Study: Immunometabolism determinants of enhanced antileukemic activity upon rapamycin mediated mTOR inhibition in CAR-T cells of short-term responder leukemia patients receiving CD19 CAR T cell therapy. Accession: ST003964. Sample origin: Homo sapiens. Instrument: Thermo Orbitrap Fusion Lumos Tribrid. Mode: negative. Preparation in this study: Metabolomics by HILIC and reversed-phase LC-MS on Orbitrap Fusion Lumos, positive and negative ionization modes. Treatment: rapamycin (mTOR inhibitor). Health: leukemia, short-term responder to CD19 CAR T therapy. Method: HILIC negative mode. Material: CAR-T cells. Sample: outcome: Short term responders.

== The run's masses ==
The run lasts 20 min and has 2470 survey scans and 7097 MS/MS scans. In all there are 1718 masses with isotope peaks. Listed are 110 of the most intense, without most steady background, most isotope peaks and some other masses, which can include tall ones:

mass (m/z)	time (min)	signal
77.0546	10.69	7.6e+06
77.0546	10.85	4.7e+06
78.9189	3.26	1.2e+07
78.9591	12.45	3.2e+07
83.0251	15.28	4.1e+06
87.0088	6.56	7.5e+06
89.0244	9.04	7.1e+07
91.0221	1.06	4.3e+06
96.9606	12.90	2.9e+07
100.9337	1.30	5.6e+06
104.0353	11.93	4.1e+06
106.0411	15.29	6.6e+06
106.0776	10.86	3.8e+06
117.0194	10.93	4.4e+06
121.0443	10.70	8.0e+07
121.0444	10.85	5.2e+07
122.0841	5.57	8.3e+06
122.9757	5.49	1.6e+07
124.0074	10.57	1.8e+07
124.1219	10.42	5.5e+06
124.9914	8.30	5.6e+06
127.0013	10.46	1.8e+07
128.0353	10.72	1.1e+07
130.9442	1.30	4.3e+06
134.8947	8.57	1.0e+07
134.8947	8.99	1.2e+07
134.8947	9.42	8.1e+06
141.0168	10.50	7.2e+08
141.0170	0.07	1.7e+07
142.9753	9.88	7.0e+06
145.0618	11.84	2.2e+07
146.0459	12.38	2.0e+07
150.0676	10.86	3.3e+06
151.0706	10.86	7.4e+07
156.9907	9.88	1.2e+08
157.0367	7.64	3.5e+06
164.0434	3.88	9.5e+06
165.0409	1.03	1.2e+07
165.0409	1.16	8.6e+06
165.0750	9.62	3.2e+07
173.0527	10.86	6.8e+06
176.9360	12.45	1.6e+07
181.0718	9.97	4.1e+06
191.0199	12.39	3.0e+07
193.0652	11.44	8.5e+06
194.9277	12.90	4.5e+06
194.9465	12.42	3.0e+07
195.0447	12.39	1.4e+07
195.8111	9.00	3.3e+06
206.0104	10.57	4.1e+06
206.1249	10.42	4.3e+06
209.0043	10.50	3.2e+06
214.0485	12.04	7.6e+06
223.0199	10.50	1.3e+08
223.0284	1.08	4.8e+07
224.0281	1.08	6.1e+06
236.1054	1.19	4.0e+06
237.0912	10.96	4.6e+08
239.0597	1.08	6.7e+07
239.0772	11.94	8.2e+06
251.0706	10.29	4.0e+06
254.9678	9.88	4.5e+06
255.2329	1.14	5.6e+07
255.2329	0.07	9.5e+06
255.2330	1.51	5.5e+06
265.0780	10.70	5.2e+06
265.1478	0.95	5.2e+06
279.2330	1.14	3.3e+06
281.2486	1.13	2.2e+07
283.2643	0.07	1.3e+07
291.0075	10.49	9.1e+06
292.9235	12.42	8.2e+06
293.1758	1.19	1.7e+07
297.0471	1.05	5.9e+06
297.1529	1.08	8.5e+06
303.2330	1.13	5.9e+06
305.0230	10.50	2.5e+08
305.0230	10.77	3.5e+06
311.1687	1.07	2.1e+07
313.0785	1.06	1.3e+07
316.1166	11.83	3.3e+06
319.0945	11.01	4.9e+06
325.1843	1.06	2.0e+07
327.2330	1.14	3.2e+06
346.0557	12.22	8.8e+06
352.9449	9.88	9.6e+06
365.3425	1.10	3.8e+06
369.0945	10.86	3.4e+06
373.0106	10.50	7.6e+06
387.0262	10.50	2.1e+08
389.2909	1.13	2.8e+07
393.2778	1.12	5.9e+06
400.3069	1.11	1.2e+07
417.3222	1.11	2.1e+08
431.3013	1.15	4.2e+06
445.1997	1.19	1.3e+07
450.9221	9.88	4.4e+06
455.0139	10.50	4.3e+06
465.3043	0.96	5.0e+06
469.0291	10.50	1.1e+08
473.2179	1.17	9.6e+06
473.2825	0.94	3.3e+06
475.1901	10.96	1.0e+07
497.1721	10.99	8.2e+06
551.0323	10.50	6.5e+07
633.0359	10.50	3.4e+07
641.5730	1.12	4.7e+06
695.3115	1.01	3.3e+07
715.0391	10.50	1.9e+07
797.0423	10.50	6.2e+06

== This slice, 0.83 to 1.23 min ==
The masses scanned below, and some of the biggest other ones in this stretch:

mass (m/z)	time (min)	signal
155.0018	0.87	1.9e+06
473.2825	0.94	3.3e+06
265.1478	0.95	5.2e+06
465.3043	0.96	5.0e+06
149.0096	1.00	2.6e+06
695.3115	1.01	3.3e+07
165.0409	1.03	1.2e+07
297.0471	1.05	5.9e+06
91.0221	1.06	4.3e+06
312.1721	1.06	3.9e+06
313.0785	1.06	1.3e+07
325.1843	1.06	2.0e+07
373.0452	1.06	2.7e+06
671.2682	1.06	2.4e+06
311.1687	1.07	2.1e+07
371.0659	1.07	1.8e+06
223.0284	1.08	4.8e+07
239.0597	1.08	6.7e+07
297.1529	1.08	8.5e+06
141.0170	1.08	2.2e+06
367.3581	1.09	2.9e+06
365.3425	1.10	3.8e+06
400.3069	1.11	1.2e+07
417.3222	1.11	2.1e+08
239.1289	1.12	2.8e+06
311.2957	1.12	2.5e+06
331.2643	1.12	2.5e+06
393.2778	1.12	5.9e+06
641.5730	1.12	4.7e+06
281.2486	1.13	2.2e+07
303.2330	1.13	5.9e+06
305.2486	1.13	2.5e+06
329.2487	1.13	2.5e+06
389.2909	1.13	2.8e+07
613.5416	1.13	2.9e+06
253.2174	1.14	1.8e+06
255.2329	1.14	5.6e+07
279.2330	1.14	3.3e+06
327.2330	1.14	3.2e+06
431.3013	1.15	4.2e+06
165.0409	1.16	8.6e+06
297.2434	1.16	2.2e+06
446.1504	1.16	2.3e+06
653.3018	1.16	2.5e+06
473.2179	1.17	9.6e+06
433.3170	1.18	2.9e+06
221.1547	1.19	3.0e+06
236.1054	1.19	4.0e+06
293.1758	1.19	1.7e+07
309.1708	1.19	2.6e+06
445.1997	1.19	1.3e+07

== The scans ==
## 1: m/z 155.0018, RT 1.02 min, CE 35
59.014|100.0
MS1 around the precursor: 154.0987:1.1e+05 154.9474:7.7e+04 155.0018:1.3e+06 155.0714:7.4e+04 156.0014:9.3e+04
Ion formula probably C3H7O5S-. The call may need more than this one scan.
Peaks: 59.014 = C2H3O2- (CH4O3S lost)
Structure candidates for C3H8O5S [M-H]-, most likely first: LLQ, O=S(=O)(O)CC(O)CO, p=0.45; 2,2-dihydroxypropane-1-sulfonic acid, CC(O)(O)CS(=O)(=O)O, p=0.03; other, p=0.52

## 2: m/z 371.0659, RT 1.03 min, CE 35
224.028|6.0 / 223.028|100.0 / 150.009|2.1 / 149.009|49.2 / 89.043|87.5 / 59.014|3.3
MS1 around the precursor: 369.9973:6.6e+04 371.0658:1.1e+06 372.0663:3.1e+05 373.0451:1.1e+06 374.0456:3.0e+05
Tentative formulas, best first: C13H15N4O7S-, score 0.15. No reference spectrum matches.

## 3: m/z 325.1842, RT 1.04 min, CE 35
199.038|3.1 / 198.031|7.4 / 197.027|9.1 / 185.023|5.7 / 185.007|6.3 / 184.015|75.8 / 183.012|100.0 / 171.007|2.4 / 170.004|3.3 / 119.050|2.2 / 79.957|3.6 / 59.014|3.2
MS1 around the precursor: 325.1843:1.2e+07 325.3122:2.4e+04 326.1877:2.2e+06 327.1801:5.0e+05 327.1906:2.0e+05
Ion formula probably C18H29O3S-. The call may need more than this one scan.
Peaks: 183.012 = C8H7O3S- (C10H22 lost); 197.027 = C9H9O3S- (C9H20 lost)
Structure candidates for C18H30O3S [M-H]-, most likely first: 4-dodecan-3-ylbenzenesulfonic acid, CCCCCCCCCC(CC)c1ccc(S(=O)(=O)O)cc1, p=0.12; 4-dodecan-6-ylbenzenesulfonic acid, CCCCCCC(CCCCC)c1ccc(S(=O)(=O)O)cc1, p=0.09; 4-dodecan-2-ylbenzenesulfonic acid, CCCCCCCCCCC(C)c1ccc(S(=O)(=O)O)cc1, p=0.05; Dodecylbenzenesulfonic acid, CCCCCCCCCCCCc1ccc(S(=O)(=O)O)cc1, p=0.04; other, p=0.70

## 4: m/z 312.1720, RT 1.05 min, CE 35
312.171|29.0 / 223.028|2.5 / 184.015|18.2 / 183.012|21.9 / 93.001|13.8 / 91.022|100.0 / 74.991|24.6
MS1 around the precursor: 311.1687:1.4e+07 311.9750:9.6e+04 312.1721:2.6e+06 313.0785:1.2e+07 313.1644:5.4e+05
C17H27O3S-; most likely C17H28O3S as [M-H]-. No structure assigned. Likely class: Benzene and substituted derivatives. The selected precursor is its M+1 isotope peak.

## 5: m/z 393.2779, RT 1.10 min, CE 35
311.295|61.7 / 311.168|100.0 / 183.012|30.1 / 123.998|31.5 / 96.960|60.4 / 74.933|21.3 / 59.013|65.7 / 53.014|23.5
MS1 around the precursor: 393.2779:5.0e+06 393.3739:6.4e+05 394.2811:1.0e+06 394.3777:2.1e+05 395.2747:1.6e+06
Fragments with one fitting formula: 59.013 C2H3O2-, 53.014 C2HN2-. No confident formula. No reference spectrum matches.

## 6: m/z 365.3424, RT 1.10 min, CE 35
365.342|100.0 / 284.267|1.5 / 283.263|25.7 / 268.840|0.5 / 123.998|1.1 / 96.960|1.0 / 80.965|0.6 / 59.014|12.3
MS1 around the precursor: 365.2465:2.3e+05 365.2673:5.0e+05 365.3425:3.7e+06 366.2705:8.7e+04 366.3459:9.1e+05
C24H45O2-; most likely C24H46O2 as [M-H]-. No structure assigned.
Peaks: 59.014 = C2H3O2-; 283.263 = C18H35O2- (C6H10 lost); 365.342 = C24H45O2- (precursor)

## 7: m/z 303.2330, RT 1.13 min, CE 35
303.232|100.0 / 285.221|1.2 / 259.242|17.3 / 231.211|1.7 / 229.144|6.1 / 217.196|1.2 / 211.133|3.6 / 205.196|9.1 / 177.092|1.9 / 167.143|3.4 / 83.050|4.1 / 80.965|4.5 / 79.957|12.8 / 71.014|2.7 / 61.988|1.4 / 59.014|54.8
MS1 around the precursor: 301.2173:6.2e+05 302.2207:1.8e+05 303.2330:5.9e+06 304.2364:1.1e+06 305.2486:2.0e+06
C20H31O2-; most likely C20H32O2 as [M-H]-. No structure assigned. Likely class: Fatty Acyls.
Peaks: 59.014 = C2H3O2-; 71.014 = C3H3O2-; 83.050 = C5H7O-; 167.143 = C11H19O- (C9H12O lost); 205.196 = C15H25- (C5H6O2 lost); 259.242 = C19H31- (CO2 lost); 303.232 = C20H31O2- (precursor)

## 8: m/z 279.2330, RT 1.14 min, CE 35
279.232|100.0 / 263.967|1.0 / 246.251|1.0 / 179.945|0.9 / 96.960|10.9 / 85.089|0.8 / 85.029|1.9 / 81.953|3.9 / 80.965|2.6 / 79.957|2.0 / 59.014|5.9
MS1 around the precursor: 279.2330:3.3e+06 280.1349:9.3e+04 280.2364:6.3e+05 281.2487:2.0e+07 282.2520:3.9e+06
Ion formula C18H31O2-; adduct and structure open.

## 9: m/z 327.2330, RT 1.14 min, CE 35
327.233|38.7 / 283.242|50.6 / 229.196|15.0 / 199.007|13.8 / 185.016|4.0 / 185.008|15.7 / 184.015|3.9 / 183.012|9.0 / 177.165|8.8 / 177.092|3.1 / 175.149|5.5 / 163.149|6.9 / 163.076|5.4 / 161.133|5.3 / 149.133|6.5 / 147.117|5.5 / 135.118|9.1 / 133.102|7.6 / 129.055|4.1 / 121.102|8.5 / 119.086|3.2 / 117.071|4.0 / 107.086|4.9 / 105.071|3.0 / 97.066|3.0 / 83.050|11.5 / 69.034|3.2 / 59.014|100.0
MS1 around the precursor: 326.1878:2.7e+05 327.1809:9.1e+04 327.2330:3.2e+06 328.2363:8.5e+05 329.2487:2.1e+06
Level 3: C22H32O2 | [M-H]- | FA 22:6 or isomer. Double-bond position and branching are not determined.
Peaks: 59.014 = C2H3O2-; 83.050 = C5H7O-; 105.071 = C8H9-; 107.086 = C8H11-; 121.102 = C9H13-; 133.102 = C10H13- (C12H18O2 lost); 135.118 = C10H15- (C12H16O2 lost); 147.117 = C11H15- (C11H16O2 lost); 149.133 = C11H17- (C11H14O2 lost); 161.133 = C12H17- (C10H14O2 lost); 163.076 = C10H11O2- (C12H20 lost); 163.149 = C12H19- (C10H12O2 lost); 175.149 = C13H19- (C9H12O2 lost); 229.196 = C17H25- (C5H6O2 lost); 283.242 = C21H31- (CO2 lost); 327.233 = C22H31O2- (precursor)

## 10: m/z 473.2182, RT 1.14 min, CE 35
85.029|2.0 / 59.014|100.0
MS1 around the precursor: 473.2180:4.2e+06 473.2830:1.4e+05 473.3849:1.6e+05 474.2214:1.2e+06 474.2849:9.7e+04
Formula only (level 4): C26H34O8, [M-H]-.
Peaks: 59.014 = C2H3O2-

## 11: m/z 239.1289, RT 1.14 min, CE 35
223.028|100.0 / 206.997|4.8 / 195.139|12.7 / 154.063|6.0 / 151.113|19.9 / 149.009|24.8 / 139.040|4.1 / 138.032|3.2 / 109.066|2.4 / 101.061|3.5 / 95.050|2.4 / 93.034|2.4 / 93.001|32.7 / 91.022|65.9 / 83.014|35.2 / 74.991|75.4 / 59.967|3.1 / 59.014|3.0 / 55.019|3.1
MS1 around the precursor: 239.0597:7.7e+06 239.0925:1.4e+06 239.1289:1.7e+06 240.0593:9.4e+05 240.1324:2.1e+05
C13H19O4-; most likely C13H20O4 as [M-H]-. No structure assigned. Some main peaks are unassigned, so the spectrum may be mixed. The spectrum may be mixed.

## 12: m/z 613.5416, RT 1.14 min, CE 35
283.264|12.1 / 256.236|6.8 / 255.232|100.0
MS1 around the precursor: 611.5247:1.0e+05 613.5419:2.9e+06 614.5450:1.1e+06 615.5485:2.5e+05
Ion formula C37H73O6-; adduct and structure open.
Peaks: 255.232 = C16H31O2-; 283.264 = C18H35O2-

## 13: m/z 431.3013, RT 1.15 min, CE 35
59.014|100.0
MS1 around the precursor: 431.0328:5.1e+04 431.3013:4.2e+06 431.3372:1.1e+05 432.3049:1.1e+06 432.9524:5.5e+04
Ion formula C23H43O7-; adduct and structure open.
Peaks: 59.014 = C2H3O2-

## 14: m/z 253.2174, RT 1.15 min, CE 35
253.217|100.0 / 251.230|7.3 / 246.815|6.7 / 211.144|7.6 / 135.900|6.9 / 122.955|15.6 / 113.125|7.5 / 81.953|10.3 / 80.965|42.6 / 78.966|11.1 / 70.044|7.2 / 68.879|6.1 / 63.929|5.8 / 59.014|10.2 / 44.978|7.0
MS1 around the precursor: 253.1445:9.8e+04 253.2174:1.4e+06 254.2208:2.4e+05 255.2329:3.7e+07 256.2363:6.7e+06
Ion formula probably C16H29O2-. May be an in-source fragment.

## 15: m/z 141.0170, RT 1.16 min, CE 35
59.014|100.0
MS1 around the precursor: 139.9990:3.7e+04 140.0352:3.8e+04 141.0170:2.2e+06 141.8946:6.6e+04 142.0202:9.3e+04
Likely salt cluster ion: C4H6O4Na-. This scan alone may not settle the call.

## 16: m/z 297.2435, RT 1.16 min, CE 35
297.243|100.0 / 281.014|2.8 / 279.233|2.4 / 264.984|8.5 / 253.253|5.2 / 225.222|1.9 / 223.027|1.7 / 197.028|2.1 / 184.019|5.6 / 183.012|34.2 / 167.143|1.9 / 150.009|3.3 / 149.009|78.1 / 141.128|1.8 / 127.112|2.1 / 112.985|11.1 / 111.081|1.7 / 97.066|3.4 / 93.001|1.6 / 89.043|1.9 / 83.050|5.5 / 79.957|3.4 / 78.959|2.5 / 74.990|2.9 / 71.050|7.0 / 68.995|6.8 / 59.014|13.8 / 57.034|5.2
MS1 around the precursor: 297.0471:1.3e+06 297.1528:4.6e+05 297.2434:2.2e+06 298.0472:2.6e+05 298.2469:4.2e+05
C18H33O3-; most likely C18H34O3 as [M-H]-. No structure assigned.

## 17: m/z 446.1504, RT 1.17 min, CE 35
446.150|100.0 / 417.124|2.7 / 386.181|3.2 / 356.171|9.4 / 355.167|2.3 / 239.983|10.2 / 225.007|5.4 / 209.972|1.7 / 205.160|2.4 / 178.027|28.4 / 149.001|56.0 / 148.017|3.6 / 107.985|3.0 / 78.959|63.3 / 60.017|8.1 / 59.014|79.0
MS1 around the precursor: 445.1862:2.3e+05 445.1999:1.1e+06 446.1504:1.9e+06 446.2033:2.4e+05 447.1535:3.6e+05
Tentative formulas, best first: C19H30NO7P2-, score 0.88. If right, neutral C19H31NO7P2, [M-H]-. If C19H30NO7P2-: peaks explained: 239.983 C5H8NO6P2-, 225.007 C6H11O5P2-, 178.027 C5H9NO4P-, 149.001 C4H6O4P-, 148.017 C4H7NO3P-, 78.959 O3P-, 59.014 C2H3O2-. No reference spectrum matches.

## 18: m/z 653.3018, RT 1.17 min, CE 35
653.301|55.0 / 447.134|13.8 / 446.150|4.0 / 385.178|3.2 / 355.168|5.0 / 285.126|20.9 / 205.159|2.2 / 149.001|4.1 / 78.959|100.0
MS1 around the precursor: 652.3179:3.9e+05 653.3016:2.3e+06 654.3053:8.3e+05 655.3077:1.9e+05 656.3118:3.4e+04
Ion formula probably C33H51O9P2-.
Peaks: 78.959 = O3P-; 149.001 = C4H6O4P-; 285.126 = C14H22O4P-; 355.168 = C18H28O5P-; 447.134 = C19H29O8P2-; 653.301 = C33H51O9P2- (precursor)

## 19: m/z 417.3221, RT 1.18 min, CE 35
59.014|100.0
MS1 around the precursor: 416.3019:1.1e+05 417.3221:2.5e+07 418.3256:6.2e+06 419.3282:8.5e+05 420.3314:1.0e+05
Ion formula C23H45O6-; adduct and structure open. This scan alone may not settle the call.
Peaks: 59.014 = C2H3O2-

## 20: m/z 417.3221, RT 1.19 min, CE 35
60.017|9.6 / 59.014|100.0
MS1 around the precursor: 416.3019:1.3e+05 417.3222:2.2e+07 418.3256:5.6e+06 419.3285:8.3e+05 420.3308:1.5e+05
Ion formula C23H45O6-; adduct and structure open.
Peaks: 59.014 = C2H3O2-

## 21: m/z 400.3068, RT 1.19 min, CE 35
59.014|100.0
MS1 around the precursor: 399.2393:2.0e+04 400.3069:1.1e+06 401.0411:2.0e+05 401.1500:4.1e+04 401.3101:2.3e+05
Ion formula C22H42NO5-; adduct and structure open. This scan alone may not settle the call.
Peaks: 59.014 = C2H3O2-

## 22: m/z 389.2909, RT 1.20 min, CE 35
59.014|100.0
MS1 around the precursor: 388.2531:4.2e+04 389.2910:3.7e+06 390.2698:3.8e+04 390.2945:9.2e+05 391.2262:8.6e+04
Ion formula C21H41O6-; adduct and structure open. This scan alone may not settle the call.
Peaks: 59.014 = C2H3O2-

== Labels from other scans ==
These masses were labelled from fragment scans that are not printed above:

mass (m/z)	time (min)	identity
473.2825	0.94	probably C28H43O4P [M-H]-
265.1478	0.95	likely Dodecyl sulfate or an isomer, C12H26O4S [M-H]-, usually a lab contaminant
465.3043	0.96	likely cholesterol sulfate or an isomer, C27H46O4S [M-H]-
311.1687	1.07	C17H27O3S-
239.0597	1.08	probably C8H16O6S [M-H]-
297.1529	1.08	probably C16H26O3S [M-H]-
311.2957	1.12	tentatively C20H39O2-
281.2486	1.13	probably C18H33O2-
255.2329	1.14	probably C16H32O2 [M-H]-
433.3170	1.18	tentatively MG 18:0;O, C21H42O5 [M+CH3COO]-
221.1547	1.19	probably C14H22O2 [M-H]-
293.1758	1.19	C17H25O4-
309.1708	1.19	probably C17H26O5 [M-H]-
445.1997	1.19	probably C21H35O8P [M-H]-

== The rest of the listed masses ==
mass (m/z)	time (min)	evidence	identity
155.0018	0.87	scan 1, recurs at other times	tentatively C3H7O5S- (perhaps background, or a peak's tail)
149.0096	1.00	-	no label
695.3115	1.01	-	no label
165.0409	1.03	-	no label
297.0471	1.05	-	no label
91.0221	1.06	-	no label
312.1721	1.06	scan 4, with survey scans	probably an isotope peak of 311.1687
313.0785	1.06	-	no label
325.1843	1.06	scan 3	tentatively C18H29O3S-
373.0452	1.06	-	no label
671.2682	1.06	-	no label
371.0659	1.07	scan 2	no label
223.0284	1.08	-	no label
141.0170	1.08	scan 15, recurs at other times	probably a salt cluster ion (perhaps background, or a peak's tail)
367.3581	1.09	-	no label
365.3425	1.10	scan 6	probably C24H46O2 [M-H]-
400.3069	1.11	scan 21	probably C22H42NO5-
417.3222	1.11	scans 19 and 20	probably C23H45O6-
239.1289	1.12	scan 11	probably C13H20O4 [M-H]- (the spectrum may be mixed)
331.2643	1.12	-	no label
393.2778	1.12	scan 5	no label
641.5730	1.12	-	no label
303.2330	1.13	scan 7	probably C20H32O2 [M-H]-
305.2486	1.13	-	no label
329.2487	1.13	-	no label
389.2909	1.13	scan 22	probably C21H41O6-
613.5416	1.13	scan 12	C37H73O6-
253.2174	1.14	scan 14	tentatively C16H29O2-
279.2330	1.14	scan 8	probably C18H31O2-
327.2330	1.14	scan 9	tentatively FA 22:6 or an isomer, C22H32O2 [M-H]-
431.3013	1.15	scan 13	C23H43O7-
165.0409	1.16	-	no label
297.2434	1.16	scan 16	probably C18H34O3 [M-H]-
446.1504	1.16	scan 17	no label
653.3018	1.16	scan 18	tentatively C33H51O9P2-
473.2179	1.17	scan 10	probably C26H34O8 [M-H]-
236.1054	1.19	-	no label